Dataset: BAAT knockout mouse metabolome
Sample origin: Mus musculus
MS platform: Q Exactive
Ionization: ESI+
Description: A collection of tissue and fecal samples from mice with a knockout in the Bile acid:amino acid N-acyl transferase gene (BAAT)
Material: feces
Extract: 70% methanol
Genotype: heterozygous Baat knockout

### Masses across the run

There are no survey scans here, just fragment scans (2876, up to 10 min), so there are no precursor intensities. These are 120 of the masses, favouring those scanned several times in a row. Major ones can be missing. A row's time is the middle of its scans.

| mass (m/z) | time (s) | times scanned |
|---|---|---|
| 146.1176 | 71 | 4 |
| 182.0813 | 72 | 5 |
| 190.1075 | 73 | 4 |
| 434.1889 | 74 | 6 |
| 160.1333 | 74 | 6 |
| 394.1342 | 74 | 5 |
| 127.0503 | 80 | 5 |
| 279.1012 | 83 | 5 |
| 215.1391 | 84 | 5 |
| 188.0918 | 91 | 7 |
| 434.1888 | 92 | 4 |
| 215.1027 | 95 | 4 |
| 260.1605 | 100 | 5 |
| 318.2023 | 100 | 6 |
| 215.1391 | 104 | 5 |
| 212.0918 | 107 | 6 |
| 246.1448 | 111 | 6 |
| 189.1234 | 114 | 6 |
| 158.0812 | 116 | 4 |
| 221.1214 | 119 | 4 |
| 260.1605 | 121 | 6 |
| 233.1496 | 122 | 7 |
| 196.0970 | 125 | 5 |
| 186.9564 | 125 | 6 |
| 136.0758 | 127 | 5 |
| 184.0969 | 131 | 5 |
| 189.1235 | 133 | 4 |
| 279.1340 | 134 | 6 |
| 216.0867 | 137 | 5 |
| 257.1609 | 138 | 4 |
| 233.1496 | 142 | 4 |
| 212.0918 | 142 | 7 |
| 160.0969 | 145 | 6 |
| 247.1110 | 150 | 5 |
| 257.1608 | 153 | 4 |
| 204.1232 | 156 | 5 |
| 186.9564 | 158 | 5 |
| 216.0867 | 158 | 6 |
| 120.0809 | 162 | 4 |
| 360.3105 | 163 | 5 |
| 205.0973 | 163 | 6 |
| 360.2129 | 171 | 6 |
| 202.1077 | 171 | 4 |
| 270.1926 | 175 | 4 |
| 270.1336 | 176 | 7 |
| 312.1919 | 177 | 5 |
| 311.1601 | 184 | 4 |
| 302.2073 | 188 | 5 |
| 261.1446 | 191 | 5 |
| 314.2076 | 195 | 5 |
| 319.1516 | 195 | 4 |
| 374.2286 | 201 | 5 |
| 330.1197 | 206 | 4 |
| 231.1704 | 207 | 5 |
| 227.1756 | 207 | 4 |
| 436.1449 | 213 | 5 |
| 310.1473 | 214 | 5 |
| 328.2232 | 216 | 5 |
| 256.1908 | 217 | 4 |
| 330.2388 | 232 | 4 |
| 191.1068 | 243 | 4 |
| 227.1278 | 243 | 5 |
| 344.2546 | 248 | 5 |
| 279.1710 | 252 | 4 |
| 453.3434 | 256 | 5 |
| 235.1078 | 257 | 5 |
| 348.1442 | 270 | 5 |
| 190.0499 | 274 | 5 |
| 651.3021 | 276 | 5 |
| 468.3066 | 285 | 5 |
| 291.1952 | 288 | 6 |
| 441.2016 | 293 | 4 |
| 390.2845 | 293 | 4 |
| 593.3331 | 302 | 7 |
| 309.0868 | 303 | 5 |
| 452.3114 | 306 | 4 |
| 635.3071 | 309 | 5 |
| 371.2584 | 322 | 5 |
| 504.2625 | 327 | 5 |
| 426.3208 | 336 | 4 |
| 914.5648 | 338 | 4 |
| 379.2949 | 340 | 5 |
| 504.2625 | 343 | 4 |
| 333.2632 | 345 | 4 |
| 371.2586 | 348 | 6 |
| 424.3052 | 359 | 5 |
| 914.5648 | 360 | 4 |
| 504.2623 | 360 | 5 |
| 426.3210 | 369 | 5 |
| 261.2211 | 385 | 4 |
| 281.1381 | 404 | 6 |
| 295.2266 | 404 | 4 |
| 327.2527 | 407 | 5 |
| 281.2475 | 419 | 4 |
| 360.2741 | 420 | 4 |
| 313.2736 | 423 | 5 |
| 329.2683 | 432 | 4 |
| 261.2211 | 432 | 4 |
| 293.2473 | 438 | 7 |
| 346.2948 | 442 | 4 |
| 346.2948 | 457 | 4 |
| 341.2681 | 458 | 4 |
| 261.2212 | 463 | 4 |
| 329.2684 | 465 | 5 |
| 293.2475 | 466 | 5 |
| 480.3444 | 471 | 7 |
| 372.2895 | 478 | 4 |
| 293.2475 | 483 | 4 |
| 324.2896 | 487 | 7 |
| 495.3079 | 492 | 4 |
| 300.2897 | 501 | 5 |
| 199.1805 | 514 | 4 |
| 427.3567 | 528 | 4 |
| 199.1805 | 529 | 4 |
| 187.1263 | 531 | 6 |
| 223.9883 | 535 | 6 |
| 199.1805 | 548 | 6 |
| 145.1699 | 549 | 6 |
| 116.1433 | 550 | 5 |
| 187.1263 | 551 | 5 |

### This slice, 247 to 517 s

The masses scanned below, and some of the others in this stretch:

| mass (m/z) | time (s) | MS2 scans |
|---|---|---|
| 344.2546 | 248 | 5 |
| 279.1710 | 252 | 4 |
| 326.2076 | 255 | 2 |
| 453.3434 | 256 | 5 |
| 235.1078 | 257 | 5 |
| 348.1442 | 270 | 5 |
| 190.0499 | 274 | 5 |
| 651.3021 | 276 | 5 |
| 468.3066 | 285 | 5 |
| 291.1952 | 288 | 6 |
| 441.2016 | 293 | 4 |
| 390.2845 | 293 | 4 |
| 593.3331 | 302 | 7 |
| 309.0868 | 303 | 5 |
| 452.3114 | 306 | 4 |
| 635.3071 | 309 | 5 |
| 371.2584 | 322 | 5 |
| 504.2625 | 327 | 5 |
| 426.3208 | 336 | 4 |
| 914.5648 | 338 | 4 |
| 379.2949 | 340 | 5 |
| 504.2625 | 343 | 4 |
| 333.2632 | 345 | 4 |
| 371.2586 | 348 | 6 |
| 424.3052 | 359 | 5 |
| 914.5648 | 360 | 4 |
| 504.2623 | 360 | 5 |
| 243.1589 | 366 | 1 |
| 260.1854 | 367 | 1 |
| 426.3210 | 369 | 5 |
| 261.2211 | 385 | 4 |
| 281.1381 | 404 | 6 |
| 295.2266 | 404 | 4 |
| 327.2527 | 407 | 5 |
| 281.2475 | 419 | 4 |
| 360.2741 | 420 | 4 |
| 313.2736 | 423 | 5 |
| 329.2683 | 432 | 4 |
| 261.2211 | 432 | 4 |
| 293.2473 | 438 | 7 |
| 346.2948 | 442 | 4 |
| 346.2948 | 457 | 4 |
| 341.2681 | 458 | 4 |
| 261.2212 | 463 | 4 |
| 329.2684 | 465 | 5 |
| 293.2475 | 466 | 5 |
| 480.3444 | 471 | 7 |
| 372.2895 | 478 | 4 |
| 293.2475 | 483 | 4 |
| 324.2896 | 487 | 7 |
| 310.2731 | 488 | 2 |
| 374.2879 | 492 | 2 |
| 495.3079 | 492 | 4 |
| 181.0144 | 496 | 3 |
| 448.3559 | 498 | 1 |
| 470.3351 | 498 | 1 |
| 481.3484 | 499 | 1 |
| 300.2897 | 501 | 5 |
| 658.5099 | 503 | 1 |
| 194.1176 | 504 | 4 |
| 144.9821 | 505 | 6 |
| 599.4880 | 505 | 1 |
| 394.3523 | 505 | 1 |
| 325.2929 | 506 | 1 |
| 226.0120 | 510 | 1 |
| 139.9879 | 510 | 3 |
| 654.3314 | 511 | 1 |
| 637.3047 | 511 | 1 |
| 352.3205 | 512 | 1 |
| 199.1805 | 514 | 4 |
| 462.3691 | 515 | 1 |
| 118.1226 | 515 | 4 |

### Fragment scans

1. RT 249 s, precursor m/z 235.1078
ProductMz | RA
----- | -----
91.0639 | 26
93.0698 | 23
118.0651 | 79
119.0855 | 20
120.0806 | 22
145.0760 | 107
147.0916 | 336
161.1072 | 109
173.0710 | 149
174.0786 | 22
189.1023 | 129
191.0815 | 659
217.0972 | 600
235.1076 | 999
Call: Composition C12H15N2O3+; not identified further.
Annotated peaks: 235.1076 = precursor | 217.0972 = C12H13N2O2+ loss of H2O | 191.0815 = C10H11N2O2+ loss of C2H4O | 189.1023 = C11H13N2O+ loss of CH2O2 | 173.0710 = C10H9N2O+ loss of C2H6O2 | 161.1072 = C10H13N2+ loss of C2H2O3 | 147.0916 = C9H11N2+ loss of C3H4O3 | 145.0760 = C9H9N2+ loss of C3H6O3 | 118.0651 = C8H8N+ loss of C4H7NO3

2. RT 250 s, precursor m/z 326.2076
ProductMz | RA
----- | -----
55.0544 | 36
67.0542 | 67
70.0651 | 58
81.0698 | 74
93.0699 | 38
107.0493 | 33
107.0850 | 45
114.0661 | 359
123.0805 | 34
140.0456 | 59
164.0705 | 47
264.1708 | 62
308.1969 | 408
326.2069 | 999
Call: Tentative composition C16H28N3O4+. This ion alone may not settle the call.
Annotated peaks: 326.2069 = precursor | 308.1969 = C16H26N3O3+ loss of H2O | 264.1708 = C14H22N3O2+ loss of C2H6O2 | 164.0705 = C9H10NO2+ loss of C7H18N2O2 | 140.0456 = C5H6N3O2+ loss of C11H22O2 | 123.0805 = C8H11O+ | 114.0661 = C4H8N3O+ | 107.0850 = C8H11+ | 107.0493 = C7H7O+ | 93.0699 = C7H9+ | 81.0698 = C6H9+ | 70.0651 = C4H8N+ | 67.0542 = C5H7+ | 55.0544 = C4H7+

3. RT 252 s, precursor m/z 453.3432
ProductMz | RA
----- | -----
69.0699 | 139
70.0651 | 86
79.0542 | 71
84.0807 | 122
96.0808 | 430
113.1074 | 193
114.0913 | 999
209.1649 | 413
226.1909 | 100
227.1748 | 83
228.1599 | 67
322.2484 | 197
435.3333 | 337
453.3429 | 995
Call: Composition C24H45N4O4+; not identified further.
Annotated peaks: 453.3429 = precursor | 435.3333 = C24H43N4O3+ loss of H2O | 322.2484 = C18H32N3O2+ loss of C6H13NO2 | 228.1599 = C12H22NO3+ | 227.1748 = C12H23N2O2+ | 226.1909 = C12H24N3O+ | 209.1649 = C12H21N2O+ | 114.0913 = C6H12NO+ | 113.1074 = C6H13N2+ | 96.0808 = C6H10N+ | 84.0807 = C5H10N+ | 79.0542 = C6H7+ | 70.0651 = C4H8N+ | 69.0699 = C5H9+

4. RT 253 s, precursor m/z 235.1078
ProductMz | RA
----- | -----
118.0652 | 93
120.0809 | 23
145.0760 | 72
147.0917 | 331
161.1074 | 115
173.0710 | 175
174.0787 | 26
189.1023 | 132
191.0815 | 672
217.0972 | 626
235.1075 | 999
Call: Composition C12H15N2O3+; not identified further.
Annotated peaks: 235.1075 = precursor | 217.0972 = C12H13N2O2+ loss of H2O | 191.0815 = C10H11N2O2+ loss of C2H4O | 189.1023 = C11H13N2O+ loss of CH2O2 | 173.0710 = C10H9N2O+ loss of C2H6O2 | 161.1074 = C10H13N2+ loss of C2H2O3 | 147.0917 = C9H11N2+ loss of C3H4O3 | 145.0760 = C9H9N2+ loss of C3H6O3 | 118.0652 = C8H8N+ loss of C4H7NO3

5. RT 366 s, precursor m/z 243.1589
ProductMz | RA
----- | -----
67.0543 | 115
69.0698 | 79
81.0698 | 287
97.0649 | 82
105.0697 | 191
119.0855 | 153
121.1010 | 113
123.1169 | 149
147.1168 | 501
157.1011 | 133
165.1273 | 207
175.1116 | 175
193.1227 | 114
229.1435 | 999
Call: A weak lead: FA 12:2;O2 methyl ester, C13H22O4, [M+H]+.
Annotated peaks: 229.1435 = C12H21O4+ loss of CH2 | 193.1227 = C12H17O2+ | 175.1116 = C12H15O+ | 165.1273 = C11H17O+ loss of C2H6O3 | 157.1011 = C12H13+ | 147.1168 = C11H15+ | 123.1169 = C9H15+ loss of C4H8O4 | 121.1010 = C9H13+ loss of C4H10O4 | 119.0855 = C9H11+ | 105.0697 = C8H9+ | 97.0649 = C6H9O+ loss of C7H14O3 | 81.0698 = C6H9+ loss of C7H14O4 | 69.0698 = C5H9+ loss of C8H14O4 | 67.0543 = C5H7+ loss of C8H16O4

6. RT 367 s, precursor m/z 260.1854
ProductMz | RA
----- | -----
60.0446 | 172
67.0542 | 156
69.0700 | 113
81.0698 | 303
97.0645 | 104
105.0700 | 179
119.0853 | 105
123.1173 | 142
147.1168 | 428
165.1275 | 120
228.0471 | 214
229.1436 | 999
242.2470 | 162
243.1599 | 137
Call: Appears at about the same time as scan 5, and together they fit one molecule, C13H22O4, as [M+H]+ there and [M+NH4]+ here. The ion is then C13H26NO4+.
Annotated peaks: 243.1599 = C13H23O4+ loss of NH3 | 229.1436 = C12H21O4+ loss of CH5N | 165.1275 = C11H17O+ | 147.1168 = C11H15+ | 123.1173 = C9H15+ loss of C4H11NO4 | 119.0853 = C9H11+ | 105.0700 = C8H9+ | 97.0645 = C6H9O+ loss of C7H17NO3 | 81.0698 = C6H9+ loss of C7H17NO4 | 69.0700 = C5H9+ loss of C8H17NO4 | 67.0542 = C5H7+ loss of C8H19NO4

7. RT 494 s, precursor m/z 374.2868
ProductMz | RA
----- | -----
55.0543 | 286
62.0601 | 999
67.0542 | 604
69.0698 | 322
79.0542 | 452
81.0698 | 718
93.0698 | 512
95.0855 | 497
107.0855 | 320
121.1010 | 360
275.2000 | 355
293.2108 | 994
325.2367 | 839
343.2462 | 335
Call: Small ions: 121.1010 C9H13+, 107.0855 C8H11+, 95.0855 C7H11+, 93.0698 C7H9+, 81.0698 C6H9+, 79.0542 C6H7+, 69.0698 C5H9+, 67.0542 C5H7+, 62.0601 C2H8NO+, 55.0543 C4H7+.

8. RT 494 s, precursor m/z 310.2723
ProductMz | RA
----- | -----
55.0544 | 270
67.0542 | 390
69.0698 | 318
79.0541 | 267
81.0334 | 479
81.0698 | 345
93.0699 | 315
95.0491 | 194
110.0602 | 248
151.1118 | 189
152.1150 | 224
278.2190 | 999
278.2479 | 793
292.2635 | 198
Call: Small ions: 151.1118 C10H15O+, 110.0602 C6H8NO+, 95.0491 C6H7O+, 93.0699 C7H9+, 81.0698 C6H9+, 81.0334 C5H5O+, 79.0541 C6H7+, 69.0698 C5H9+, 67.0542 C5H7+, 55.0544 C4H7+.

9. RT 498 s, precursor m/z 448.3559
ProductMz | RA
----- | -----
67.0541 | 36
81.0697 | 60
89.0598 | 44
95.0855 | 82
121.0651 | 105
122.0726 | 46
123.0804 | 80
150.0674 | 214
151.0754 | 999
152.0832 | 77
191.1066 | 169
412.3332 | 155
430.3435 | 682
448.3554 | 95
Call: Small ions: 151.0754 C9H11O2+, 123.0804 C8H11O+, 121.0651 C8H9O+, 95.0855 C7H11+, 81.0697 C6H9+.

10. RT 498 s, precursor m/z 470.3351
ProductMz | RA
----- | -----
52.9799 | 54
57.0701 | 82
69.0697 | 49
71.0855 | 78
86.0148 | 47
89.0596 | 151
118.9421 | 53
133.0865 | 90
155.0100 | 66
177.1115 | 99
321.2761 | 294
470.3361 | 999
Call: Small ions: 89.0596 C4H9O2+, 71.0855 C5H11+, 69.0697 C5H9+, 57.0701 C4H9+.

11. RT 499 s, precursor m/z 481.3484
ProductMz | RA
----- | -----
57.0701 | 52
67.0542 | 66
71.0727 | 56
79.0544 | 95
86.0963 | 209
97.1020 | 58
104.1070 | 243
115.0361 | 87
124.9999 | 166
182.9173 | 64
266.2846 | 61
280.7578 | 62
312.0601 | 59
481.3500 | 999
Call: Probably LPC O-16:1, C24H50NO6P, as [M+H]+. The selected precursor is its M+1 isotope peak.

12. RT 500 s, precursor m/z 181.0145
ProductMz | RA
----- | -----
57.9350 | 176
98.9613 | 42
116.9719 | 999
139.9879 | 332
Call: Reads as inorganic or metal-containing ion.

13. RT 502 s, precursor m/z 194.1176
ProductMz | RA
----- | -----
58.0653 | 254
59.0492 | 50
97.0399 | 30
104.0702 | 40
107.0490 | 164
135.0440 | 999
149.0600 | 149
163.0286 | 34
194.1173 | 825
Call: Tentatively (4-carboxyphenyl)methyl-trimethylazanium, C[N+](C)(C)Cc1ccc(C(=O)O)cc1 (C11H16NO2, [M]+).
Annotated peaks: 194.1173 = precursor | 149.0600 = C9H9O2+ loss of C2H7N | 135.0440 = C8H7O2+ loss of C3H9N | 107.0490 = C7H7O+ loss of C4H9NO | 59.0492 = C3H7O+ loss of C8H9NO | 58.0653 = C3H8N+ loss of C8H8O2
Structure candidates for C11H16NO2 [M]+, most likely first: 0.56 (4-carboxyphenyl)methyl-trimethylazanium, C[N+](C)(C)Cc1ccc(C(=O)O)cc1 | 0.06 (3-carboxyphenyl)methyl-trimethylazanium, C[N+](C)(C)Cc1cccc(C(=O)O)c1 | 0.38 none of these

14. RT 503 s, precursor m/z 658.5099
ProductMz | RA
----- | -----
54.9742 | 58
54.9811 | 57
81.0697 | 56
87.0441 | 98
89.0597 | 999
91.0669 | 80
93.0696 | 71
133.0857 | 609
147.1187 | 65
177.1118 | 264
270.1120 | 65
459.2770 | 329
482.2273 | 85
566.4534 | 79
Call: C33H72NO11+; most likely C33H68O11 as [M+NH4]+. No structure assigned.
Annotated peaks: 177.1118 = C8H17O4+ | 133.0857 = C6H13O3+ | 93.0696 = C7H9+ | 89.0597 = C4H9O2+ | 87.0441 = C4H7O2+ | 81.0697 = C6H9+
Structure candidates for C33H68O11 [M+NH4]+, most likely first: 0.23 C13-Alcohol-10-ethoxylate, CCCCCCCCCCCCCOCCOCCOCCOCCOCCOCCOCCOCCOCCOCCO | 0.20 CCCCCCCCCCCC(C)OCCOCCOCCOCCOCCOCCOCCOCCOCCOCCO | 0.05 CC(C)CCCCCCCCCCOCCOCCOCCOCCOCCOCCOCCOCCOCCOCCO | 0.52 none of these

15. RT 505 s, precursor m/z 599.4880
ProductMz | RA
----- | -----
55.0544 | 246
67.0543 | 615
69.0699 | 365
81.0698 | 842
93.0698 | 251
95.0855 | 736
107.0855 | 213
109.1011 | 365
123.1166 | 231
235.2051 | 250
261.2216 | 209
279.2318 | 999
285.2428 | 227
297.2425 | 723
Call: Tentative composition C35H67O7+.
Annotated peaks: 297.2425 = C18H33O3+ | 285.2428 = C17H33O3+ | 279.2318 = C18H31O2+ | 261.2216 = C18H29O+ | 235.2051 = C16H27O+ | 123.1166 = C9H15+ | 109.1011 = C8H13+ | 107.0855 = C8H11+ | 95.0855 = C7H11+ | 93.0698 = C7H9+ | 81.0698 = C6H9+ | 69.0699 = C5H9+ | 67.0543 = C5H7+ | 55.0544 = C4H7+

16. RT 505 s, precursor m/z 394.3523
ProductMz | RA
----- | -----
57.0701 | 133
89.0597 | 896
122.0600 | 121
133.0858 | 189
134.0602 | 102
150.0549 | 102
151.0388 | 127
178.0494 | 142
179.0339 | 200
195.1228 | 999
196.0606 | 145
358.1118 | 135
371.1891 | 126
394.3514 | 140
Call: C21H48NO5+; most likely C21H44O5 as [M+NH4]+. No structure assigned. This scan alone may not settle the call.
Annotated peaks: 394.3514 = precursor | 195.1228 = C8H19O5+ loss of C13H29N | 57.0701 = C4H9+
Structure candidates for C21H44O5 [M+NH4]+, most likely first: 0.14 2-[2-[2-(2-tridecoxyethoxy)ethoxy]ethoxy]ethanol, CCCCCCCCCCCCCOCCOCCOCCOCCO | 0.03 CCCCCCCCCCCC(C)OCCOCCOCCOCCO (in silico) | 0.83 none of these

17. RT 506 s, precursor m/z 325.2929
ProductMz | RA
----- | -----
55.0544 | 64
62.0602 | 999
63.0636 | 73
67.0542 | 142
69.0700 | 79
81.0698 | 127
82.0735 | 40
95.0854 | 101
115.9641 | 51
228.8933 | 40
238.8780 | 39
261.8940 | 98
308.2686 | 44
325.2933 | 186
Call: Lipid NAE 18:2 (C20H37NO2, [M+H]+); chains and positions are not fixed. The selected precursor is its M+1 isotope peak.

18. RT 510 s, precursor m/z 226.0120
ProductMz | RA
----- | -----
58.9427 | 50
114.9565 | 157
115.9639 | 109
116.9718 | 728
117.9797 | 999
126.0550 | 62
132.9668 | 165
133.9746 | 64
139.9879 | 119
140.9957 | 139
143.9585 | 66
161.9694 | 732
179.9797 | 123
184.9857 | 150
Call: Reads as inorganic or metal-containing ion.

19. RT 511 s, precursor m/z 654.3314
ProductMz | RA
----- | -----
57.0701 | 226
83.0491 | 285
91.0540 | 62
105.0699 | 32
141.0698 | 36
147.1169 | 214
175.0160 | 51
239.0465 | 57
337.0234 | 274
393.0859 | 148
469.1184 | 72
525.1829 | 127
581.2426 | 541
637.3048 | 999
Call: Tentatively CC(C)(C)c1ccc(OP2(=O)OCC3(CO2)COP(=O)(Oc2ccc(C(C)(C)C)cc2C(C)(C)C)OC3)c(C(C)(C)C)c1 (C33H50O8P2, [M+NH4]+).
Annotated peaks: 637.3048 = C33H51O8P2+ loss of NH3 | 581.2426 = C29H43O8P2+ loss of C4H11N | 469.1184 = C21H27O8P2+ loss of C12H27N | 393.0859 = C15H23O8P2+ | 337.0234 = C11H15O8P2+ | 239.0465 = C11H12O4P+ | 175.0160 = C6H8O4P+ | 147.1169 = C11H15+ | 91.0540 = C7H7+ | 83.0491 = C5H7O+ | 57.0701 = C4H9+
Structure candidates for C33H50O8P2 [M+NH4]+, most likely first: 0.51 CC(C)(C)c1ccc(OP2(=O)OCC3(CO2)COP(=O)(Oc2ccc(C(C)(C)C)cc2C(C)(C)C)OC3)c(C(C)(C)C)c1 | 0.49 none of these

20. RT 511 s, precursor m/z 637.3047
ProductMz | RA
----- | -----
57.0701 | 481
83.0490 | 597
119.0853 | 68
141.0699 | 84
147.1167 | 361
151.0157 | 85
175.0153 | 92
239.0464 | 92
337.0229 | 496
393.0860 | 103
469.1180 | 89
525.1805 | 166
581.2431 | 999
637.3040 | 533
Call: Elutes with scan 19, and the two masses fit one molecule, C33H50O8P2, as [M+NH4]+ there and [M+H]+ here. That would make the ion C33H51O8P2+.
Annotated peaks: 637.3040 = precursor | 581.2431 = C29H43O8P2+ loss of C4H8 | 525.1805 = C25H35O8P2+ loss of C8H16 | 469.1180 = C21H27O8P2+ loss of C12H24 | 393.0860 = C15H23O8P2+ | 337.0229 = C11H15O8P2+ | 239.0464 = C11H12O4P+ | 175.0153 = C6H8O4P+ | 151.0157 = C4H8O4P+ | 147.1167 = C11H15+ | 141.0699 = C11H9+ | 119.0853 = C9H11+ | 83.0490 = C5H7O+ | 57.0701 = C4H9+
Structure candidates for C33H50O8P2 [M+H]+, most likely first: 0.49 CC(C)(C)c1ccc(OP2(=O)OCC3(CO2)COP(=O)(Oc2ccc(C(C)(C)C)cc2C(C)(C)C)OC3)c(C(C)(C)C)c1 | 0.51 none of these

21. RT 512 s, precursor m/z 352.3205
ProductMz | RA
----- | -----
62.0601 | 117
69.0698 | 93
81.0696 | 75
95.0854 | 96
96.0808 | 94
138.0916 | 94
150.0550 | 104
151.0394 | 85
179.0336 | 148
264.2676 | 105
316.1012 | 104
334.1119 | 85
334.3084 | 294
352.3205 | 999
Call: Tentative composition C22H42NO2+.
Annotated peaks: 352.3205 = precursor | 264.2676 = C18H34N+ loss of C4H8O2 | 138.0916 = C8H12NO+ | 96.0808 = C6H10N+ | 95.0854 = C7H11+ | 81.0696 = C6H9+ | 69.0698 = C5H9+ | 62.0601 = C2H8NO+

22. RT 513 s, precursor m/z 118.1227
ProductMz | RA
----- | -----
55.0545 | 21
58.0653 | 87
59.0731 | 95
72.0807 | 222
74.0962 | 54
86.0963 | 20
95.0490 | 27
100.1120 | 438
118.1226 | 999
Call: Tentatively N,N-Diethylethanolamine, CCN(CC)CCO (C6H15NO, [M+H]+).
Annotated peaks: 118.1226 = precursor | 100.1120 = C6H14N+ loss of H2O | 86.0963 = C5H12N+ loss of CH4O | 74.0962 = C4H12N+ loss of C2H4O | 72.0807 = C4H10N+ loss of C2H6O | 58.0653 = C3H8N+ loss of C3H8O | 55.0545 = C4H7+
Structure candidates for C6H15NO [M+H]+, most likely first: 0.60 N,N-Diethylethanolamine, CCN(CC)CCO | 0.40 none of these

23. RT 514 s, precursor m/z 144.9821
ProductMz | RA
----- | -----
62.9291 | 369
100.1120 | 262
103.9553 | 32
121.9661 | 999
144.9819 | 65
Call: Reads as inorganic or metal-containing ion. This scan alone may not settle the call.

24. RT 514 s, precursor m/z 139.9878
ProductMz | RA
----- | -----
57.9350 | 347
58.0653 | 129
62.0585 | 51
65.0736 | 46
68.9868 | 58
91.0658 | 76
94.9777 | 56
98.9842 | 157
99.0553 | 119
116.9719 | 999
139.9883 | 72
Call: Reads as inorganic or metal-containing ion.

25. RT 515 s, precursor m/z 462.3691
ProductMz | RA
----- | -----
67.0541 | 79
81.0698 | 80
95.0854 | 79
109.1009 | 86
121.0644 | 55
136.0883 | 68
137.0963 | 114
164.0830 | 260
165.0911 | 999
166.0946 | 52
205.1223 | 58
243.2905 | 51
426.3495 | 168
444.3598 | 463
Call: Candidate ion formulas, none certain: C27H48N3O3+, score 0.89; C25H53NO4P+, score 0.10. If right, neutral C27H47N3O3, [M+H]+. Assuming C27H48N3O3+: fragment formulas: 444.3598 C27H46N3O2+, 205.1223 C13H17O2+, 165.0911 C10H13O2+, 137.0963 C9H13O+, 121.0644 C8H9O+, 109.1009 C8H13+, 95.0854 C7H11+, 81.0698 C6H9+, 67.0541 C5H7+.

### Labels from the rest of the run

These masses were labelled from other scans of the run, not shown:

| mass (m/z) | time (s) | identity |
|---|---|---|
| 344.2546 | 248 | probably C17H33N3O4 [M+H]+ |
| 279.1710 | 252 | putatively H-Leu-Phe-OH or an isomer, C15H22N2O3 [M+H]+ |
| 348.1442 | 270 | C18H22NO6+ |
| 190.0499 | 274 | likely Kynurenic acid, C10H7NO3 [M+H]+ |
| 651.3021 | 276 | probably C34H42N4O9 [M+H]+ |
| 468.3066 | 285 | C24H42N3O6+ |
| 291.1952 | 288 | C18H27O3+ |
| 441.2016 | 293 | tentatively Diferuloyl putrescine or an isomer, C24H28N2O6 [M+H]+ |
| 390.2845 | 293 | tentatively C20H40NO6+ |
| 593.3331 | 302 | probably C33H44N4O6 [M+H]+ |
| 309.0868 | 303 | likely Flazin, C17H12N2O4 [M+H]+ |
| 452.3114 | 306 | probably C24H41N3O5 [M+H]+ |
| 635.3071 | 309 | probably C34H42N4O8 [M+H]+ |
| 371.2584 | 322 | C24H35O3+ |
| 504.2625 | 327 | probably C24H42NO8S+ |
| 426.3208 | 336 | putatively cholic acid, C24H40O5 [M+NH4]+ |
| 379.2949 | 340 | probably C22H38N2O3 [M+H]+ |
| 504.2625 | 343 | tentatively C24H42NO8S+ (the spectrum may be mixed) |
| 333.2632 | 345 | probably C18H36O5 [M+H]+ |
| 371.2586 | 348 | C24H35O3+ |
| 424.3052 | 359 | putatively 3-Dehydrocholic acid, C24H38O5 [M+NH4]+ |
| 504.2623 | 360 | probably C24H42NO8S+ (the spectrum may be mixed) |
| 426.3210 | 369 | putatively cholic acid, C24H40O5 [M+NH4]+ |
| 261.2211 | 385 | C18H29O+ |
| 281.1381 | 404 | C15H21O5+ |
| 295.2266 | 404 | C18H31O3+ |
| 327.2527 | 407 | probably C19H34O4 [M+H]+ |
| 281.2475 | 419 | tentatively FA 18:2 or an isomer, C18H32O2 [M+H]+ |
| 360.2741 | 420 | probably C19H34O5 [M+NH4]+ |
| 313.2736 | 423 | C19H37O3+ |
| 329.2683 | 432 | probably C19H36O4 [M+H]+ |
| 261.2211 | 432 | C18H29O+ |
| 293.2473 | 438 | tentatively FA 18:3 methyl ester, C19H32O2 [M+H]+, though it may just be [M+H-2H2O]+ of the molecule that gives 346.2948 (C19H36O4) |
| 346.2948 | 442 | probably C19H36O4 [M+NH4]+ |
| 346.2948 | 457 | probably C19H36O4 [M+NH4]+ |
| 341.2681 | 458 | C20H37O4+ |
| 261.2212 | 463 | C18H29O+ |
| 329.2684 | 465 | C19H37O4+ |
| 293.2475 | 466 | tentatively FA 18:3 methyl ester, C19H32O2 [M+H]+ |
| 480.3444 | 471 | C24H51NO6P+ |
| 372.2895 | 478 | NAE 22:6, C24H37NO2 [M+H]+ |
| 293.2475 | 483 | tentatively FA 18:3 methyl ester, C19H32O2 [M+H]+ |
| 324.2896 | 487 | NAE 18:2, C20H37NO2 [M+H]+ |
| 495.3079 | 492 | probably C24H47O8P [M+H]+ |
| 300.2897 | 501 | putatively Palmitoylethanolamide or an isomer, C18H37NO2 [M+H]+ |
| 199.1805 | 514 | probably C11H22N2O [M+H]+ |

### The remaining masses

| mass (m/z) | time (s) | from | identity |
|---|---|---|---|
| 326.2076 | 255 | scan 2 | tentatively C16H28N3O4+ |
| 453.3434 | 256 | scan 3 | C24H45N4O4+ |
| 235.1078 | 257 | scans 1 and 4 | C12H15N2O3+ |
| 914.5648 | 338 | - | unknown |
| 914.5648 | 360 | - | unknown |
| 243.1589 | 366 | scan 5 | tentatively FA 12:2;O2 methyl ester, C13H22O4 [M+H]+ |
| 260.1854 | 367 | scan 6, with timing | probably [M+NH4]+ of the molecule that gives 243.1589 (tentatively FA 12:2;O2 methyl ester) |
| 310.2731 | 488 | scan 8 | unknown |
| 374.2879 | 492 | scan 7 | unknown |
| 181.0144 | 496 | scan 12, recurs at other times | probably an inorganic or metal-containing ion (perhaps background, or a peak's tail) |
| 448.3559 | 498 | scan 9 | unknown |
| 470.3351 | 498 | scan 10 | unknown |
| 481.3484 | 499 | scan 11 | perhaps an isotope peak of C24H51NO6P+ |
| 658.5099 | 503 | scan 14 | probably C33H68O11 [M+NH4]+ |
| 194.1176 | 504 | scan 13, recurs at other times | tentatively (4-carboxyphenyl)methyl-trimethylazanium, C11H16NO2 [M]+, usually a lab contaminant (perhaps background, or a peak's tail) |
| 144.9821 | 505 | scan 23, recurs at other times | probably an inorganic or metal-containing ion (perhaps background, or a peak's tail) |
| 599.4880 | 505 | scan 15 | tentatively C35H67O7+ |
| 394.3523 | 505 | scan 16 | probably C21H44O5 [M+NH4]+ |
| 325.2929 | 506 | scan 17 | perhaps an isotope peak of C20H38NO2+ |
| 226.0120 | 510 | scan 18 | probably an inorganic or metal-containing ion |
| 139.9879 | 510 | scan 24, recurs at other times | probably an inorganic or metal-containing ion (perhaps background, or a peak's tail) |
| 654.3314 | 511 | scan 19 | tentatively CC(C)(C)c1ccc(OP2(=O)OCC3(CO2)COP(=O)(Oc2ccc(C(C)(C)C)cc2C(C)(C)C)OC3)c(C(C)(C)C)c1, C33H50O8P2 [M+NH4]+, usually a lab contaminant |
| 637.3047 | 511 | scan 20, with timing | probably [M+H]+ of the molecule that gives 654.3314 (C33H50O8P2), usually a lab contaminant |
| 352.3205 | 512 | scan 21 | tentatively C22H42NO2+ |
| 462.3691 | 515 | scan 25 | unknown |
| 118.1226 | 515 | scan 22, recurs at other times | tentatively N,N-Diethylethanolamine, C6H15NO [M+H]+, usually a lab contaminant (perhaps background, or a peak's tail) |

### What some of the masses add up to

- At 366 s, 2 masses probably come from one molecule, tentatively FA 12:2;O2 methyl ester (C13H22O4): 243.1589 [M+H]+ and 260.1854 [M+NH4]+.
- At 511 s, 2 masses probably come from one molecule, tentatively CC(C)(C)c1ccc(OP2(=O)OCC3(CO2)COP(=O)(Oc2ccc(C(C)(C)C)cc2C(C)(C)C)OC3)c(C(C)(C)C)c1 (C33H50O8P2), usually a lab contaminant: 654.3314 [M+NH4]+ and 637.3047 [M+H]+.